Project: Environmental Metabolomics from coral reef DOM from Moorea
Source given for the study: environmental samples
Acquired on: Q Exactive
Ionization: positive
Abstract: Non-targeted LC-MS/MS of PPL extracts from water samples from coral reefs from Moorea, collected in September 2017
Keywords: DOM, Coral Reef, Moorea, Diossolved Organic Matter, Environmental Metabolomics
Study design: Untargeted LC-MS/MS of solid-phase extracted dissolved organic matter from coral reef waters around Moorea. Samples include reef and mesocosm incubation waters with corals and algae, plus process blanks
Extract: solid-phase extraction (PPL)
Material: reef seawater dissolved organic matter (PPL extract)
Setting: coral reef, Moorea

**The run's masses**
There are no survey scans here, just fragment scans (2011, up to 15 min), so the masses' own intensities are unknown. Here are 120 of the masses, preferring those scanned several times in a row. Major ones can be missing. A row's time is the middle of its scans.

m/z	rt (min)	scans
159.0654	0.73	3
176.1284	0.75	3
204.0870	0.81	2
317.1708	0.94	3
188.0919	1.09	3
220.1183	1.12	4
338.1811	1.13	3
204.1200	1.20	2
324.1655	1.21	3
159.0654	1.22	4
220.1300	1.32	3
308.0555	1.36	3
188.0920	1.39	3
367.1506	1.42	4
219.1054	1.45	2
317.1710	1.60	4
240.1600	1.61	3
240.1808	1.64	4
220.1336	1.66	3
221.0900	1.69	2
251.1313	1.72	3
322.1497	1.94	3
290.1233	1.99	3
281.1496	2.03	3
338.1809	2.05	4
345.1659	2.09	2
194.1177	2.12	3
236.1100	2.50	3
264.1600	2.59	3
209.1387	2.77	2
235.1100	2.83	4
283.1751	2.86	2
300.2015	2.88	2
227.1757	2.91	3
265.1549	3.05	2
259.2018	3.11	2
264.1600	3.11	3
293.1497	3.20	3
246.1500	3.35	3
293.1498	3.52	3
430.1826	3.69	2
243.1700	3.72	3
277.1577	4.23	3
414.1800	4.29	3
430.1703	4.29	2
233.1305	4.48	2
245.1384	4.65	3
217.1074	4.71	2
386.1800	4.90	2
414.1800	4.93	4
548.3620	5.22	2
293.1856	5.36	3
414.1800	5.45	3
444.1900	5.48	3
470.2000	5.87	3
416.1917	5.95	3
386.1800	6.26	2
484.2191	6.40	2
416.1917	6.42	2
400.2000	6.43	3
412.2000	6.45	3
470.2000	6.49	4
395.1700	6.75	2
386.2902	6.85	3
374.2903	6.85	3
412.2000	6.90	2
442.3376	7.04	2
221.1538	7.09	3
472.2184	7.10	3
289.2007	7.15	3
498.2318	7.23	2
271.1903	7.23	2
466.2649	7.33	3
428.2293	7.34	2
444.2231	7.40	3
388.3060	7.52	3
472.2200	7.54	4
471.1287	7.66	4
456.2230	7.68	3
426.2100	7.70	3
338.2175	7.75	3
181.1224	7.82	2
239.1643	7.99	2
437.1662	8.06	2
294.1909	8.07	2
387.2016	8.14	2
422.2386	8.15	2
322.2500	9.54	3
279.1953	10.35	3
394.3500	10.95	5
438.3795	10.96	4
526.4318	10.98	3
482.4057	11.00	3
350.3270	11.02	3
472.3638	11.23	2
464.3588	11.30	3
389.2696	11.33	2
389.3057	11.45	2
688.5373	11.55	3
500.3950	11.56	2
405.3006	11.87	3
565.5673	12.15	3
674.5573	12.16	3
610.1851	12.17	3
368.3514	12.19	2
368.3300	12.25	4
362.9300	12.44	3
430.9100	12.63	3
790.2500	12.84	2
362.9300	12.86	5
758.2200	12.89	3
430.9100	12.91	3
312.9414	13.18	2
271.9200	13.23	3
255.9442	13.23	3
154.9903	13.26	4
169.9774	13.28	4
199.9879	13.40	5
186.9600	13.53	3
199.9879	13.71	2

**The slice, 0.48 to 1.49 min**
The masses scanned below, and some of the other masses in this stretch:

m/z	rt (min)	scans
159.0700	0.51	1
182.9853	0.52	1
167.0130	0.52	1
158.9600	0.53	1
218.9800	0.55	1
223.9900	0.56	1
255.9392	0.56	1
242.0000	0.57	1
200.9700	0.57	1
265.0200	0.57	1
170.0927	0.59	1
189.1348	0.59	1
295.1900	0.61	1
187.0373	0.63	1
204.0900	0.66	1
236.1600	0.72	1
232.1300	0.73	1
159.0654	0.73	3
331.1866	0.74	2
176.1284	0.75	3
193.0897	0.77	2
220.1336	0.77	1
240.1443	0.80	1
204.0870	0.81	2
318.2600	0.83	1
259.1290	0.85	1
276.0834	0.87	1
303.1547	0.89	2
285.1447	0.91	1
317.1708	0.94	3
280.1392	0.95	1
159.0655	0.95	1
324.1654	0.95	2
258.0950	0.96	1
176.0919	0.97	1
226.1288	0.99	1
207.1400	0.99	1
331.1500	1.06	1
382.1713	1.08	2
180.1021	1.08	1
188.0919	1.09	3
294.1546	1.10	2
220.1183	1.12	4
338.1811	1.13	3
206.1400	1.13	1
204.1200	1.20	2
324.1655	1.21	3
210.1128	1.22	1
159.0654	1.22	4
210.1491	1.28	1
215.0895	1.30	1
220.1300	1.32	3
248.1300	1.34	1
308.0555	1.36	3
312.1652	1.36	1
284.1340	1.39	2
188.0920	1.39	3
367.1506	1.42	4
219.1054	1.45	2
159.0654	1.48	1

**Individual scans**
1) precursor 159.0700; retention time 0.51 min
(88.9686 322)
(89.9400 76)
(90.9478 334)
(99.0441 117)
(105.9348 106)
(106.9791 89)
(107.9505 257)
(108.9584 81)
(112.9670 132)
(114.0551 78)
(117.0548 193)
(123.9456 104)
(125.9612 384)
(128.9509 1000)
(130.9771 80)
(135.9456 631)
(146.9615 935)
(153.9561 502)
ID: Likely inorganic or metal-containing ion.

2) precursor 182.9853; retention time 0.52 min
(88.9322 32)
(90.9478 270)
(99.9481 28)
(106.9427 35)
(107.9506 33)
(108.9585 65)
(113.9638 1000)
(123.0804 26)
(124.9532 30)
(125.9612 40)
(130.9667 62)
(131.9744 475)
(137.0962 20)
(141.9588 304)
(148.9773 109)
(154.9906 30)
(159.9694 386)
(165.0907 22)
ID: Likely inorganic or metal-containing ion.

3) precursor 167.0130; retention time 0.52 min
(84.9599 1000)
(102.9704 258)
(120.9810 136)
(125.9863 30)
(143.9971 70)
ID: Likely inorganic or metal-containing ion.

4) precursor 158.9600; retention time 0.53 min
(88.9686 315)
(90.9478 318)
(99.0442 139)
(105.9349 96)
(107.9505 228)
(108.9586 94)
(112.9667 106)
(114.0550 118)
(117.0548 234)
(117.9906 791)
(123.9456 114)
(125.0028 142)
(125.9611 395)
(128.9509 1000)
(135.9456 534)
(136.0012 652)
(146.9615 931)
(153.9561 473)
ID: Likely inorganic or metal-containing ion. This scan alone may not settle the call.

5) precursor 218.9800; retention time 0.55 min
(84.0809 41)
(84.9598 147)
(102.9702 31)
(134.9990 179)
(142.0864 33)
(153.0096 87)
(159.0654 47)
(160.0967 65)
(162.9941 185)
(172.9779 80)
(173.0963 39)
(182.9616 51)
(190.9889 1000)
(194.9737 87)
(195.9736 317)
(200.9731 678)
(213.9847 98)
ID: Likely inorganic or metal-containing ion.

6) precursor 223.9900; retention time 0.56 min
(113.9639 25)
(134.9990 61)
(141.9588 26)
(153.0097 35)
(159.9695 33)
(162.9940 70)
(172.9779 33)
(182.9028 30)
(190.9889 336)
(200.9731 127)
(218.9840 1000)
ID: Likely metal adduct ion.

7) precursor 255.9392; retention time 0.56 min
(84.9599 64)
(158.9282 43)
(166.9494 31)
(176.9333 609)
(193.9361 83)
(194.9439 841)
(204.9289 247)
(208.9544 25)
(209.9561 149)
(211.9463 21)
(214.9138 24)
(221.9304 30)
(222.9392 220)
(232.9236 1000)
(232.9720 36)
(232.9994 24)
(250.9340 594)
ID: Likely inorganic or metal-containing ion.

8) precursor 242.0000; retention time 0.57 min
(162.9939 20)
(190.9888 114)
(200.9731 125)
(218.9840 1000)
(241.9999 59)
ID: Likely inorganic or metal-containing ion.

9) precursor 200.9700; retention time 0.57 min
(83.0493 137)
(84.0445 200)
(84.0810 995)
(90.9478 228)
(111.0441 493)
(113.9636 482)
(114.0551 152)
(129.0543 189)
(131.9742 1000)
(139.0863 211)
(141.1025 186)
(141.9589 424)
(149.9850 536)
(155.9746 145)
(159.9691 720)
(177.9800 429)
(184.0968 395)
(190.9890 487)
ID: Reads as iron adduct ion (FeC3H8NO4Na+). This scan alone may not settle the call.

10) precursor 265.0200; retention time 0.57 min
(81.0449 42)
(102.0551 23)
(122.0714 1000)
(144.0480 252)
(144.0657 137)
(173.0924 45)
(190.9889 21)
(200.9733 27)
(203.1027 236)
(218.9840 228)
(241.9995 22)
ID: Likely inorganic or metal-containing ion. This scan alone may not settle the call.

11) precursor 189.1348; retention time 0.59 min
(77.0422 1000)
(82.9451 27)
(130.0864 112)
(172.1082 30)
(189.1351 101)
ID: The ion is C7H17N4O2+. This scan alone may not settle the call. Much of the strong signal is not assigned to this ion.

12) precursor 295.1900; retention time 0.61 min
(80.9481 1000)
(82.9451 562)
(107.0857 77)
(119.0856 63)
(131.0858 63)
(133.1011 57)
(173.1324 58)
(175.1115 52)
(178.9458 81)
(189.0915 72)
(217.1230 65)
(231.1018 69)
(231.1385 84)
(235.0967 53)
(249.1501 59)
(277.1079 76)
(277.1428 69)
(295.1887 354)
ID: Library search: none. No formula scored well. Fragments with one fitting formula: 173.1324 C13H17+, 133.1011 C10H13+, 131.0858 C10H11+, 119.0856 C9H11+, 107.0857 C8H11+.

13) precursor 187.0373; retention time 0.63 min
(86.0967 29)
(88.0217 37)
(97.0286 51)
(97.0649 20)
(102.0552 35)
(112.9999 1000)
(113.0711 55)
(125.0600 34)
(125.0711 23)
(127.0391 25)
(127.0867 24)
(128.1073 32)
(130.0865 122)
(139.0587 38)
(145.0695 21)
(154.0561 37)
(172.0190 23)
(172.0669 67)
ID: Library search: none. No formula scored well. Fragments with one fitting formula: 97.0286 C5H5O2+.

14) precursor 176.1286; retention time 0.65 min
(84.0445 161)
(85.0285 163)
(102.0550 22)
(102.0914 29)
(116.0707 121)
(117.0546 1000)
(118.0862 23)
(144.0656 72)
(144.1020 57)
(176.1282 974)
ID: Fragments: 144.1020 C7H14NO2+, 117.0546 C5H9O3+, 116.0707 C5H10NO2+, 85.0285 C4H5O2+, 84.0445 C4H6NO+. C8H18NO3+; most likely C8H18NO3 as [M]+. No structure assigned.
Chance of each structure for C8H18NO3 [M]+:
0.47 [(2R)-2-hydroxy-4-methoxy-4-oxobutyl]-trimethylazanium, COC(=O)CC(O)C[N+](C)(C)C
0.53 other

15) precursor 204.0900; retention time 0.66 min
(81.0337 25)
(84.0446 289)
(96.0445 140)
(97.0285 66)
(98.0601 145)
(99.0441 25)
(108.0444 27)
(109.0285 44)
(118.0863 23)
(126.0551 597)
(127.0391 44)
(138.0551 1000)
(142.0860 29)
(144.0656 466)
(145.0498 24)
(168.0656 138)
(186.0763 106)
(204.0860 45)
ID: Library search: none. No formula scored well. Fragments with one fitting formula: 138.0551 C7H8NO2+, 98.0601 C5H8NO+, 96.0445 C5H6NO+, 84.0446 C4H6NO+. Commonly read as 84.0446 (glutamate or glutamine fragment), though other structures fit.

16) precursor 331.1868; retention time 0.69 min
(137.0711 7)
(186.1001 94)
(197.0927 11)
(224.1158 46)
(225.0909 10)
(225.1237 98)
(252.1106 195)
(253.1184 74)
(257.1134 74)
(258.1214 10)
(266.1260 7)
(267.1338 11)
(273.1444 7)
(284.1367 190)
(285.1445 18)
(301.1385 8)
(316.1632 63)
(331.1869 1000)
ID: Peaks explained: 257.1134 C11H17N2O5+, 253.1184 C12H17N2O4+, 225.1237 C11H17N2O3+. C15H27N2O6+; most likely C15H26N2O6 as [M+H]+. No structure assigned. Class: Carboxylic acids and derivatives.
Chance of each structure for C15H26N2O6 [M+H]+:
0.11 CN=C1CC(O)(CO)CC(NC(C(=O)OC)C(C)OC)=C1OC (in silico)
0.89 other

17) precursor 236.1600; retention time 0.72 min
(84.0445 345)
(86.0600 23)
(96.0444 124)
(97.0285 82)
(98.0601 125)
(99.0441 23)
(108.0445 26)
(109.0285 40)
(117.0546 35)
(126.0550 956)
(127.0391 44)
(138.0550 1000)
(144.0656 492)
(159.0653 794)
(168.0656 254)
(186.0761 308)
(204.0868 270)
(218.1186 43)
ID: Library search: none. No formula scored well.

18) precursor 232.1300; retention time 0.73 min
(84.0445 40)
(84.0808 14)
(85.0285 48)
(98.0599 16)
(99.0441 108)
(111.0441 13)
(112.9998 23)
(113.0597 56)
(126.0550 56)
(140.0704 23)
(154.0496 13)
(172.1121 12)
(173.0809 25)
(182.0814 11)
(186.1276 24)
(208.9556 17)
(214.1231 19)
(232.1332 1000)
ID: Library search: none. Candidate ion formulas, none certain: C9H18N3O4+ 0.63. The first would be C9H17N3O4 as [M+H]+. If C9H18N3O4+: fragments: 126.0550 C6H8NO2+, 99.0441 C5H7O2+.

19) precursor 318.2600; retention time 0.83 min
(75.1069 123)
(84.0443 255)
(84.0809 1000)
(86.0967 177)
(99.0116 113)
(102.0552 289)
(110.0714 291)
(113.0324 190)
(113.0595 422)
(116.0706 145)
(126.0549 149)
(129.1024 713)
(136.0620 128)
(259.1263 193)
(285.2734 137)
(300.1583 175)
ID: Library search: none. No formula scored well. Fragments with one fitting formula: 113.0595 C6H9O2+, 110.0714 C5H8N3+, 102.0552 C4H8NO2+, 84.0809 C5H10N+, 84.0443 C4H6NO+. Commonly read as 110.0714 (histidine immonium), 84.0809 (lysine or pipecolate immonium), 84.0443 (glutamate or glutamine fragment), though other structures fit.

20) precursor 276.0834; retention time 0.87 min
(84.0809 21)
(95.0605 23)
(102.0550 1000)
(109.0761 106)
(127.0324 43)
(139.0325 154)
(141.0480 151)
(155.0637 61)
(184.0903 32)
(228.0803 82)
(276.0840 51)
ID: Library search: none. Candidate ion formulas, none certain: C10H18N3O2S2+ 0.60. The first would be C10H17N3O2S2 as [M+H]+. If C10H18N3O2S2+: assigned product ions: 141.0480 C6H9N2S+, 139.0325 C6H7N2S+, 109.0761 C6H9N2+, 102.0550 C4H8NO2+.

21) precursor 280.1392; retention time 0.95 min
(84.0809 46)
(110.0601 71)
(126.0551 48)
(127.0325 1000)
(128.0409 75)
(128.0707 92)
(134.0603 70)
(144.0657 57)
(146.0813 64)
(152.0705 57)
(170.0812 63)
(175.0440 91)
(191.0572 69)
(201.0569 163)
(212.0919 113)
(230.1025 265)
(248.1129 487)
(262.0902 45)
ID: The ion is C11H22NO7+. This scan alone may not settle the call.

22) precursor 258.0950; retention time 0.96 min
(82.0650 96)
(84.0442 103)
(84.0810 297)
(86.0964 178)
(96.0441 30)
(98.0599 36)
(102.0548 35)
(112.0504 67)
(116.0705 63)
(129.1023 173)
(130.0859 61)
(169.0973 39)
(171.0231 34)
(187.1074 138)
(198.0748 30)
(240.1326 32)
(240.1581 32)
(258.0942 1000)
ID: Ion formula probably C9H17NNaO6+. This ion alone may not settle the call.

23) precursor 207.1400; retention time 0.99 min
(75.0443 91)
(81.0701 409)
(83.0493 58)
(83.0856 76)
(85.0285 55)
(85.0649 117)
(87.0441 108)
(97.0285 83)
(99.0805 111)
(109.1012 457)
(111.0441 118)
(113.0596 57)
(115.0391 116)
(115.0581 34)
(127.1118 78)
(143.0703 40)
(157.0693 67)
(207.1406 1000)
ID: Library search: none. No formula scored well. Fragments with one fitting formula: 109.1012 C8H13+, 87.0441 C4H7O2+, 85.0649 C5H9O+, 81.0701 C6H9+, 75.0443 C3H7O2+.

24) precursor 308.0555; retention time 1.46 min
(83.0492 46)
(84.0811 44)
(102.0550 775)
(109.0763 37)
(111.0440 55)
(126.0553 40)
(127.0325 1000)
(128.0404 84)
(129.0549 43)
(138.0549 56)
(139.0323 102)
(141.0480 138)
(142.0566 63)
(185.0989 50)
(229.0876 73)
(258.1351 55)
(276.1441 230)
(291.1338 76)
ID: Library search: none. No formula scored well. Fragments with one fitting formula: 138.0549 C7H8NO2+, 111.0440 C6H7O2+, 102.0550 C4H8NO2+.

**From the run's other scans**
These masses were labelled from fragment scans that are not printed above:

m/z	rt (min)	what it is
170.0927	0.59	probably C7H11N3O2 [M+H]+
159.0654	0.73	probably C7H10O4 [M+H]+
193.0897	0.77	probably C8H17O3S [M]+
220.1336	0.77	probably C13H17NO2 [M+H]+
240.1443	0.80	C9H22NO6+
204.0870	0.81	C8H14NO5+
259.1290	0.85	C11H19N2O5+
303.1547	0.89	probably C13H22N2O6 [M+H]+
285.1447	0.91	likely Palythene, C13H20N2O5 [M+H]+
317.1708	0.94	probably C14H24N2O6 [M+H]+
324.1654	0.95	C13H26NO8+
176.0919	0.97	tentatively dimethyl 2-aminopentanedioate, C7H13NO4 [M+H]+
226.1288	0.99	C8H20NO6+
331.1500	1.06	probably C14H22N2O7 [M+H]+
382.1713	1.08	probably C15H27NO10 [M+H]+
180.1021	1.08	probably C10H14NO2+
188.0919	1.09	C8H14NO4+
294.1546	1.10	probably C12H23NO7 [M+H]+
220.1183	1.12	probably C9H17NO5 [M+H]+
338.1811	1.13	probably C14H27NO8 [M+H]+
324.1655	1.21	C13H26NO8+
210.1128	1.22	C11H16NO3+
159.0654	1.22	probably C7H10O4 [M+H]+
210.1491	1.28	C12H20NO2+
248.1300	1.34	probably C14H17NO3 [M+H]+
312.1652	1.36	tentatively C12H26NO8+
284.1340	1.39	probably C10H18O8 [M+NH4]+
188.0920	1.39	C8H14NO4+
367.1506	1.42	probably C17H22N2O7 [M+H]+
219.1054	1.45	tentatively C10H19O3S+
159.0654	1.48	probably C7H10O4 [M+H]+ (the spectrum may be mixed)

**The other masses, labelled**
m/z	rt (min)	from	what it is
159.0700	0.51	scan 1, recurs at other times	probably an inorganic or metal-containing ion (perhaps background, or a peak's tail)
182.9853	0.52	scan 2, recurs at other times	probably an inorganic or metal-containing ion (perhaps background, or a peak's tail)
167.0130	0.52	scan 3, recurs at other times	probably an inorganic or metal-containing ion (perhaps background, or a peak's tail)
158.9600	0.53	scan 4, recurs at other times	probably an inorganic or metal-containing ion (perhaps background, or a peak's tail)
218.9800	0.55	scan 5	probably an inorganic or metal-containing ion
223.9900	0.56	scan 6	probably a metal adduct ion
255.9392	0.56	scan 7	probably an inorganic or metal-containing ion
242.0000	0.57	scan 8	probably an inorganic or metal-containing ion
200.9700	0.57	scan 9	probably an iron adduct ion
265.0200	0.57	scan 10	probably an inorganic or metal-containing ion
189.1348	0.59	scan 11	probably C7H17N4O2+ (the spectrum may be mixed)
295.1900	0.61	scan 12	not assigned
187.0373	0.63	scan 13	not assigned
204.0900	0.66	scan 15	not assigned
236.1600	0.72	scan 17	not assigned
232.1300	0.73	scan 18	not assigned
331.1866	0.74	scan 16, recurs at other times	probably C15H26N2O6 [M+H]+ (perhaps background, or a peak's tail)
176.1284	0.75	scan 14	probably C8H18NO3 [M]+
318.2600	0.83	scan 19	not assigned
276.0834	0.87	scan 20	not assigned
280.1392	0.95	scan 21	probably C11H22NO7+
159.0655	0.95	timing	probably [M+H-NH3]+ of the molecule that gives 176.0919 (tentatively dimethyl 2-aminopentanedioate)
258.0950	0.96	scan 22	tentatively C9H17NNaO6+
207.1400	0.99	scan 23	not assigned
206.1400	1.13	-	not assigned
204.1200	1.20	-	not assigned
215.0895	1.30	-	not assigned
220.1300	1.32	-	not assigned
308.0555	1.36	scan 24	not assigned

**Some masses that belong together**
- At 0.97 min, 2 masses probably come from one molecule, tentatively dimethyl 2-aminopentanedioate (C7H13NO4): 176.0919 [M+H]+ and 159.0655 [M+H-NH3]+.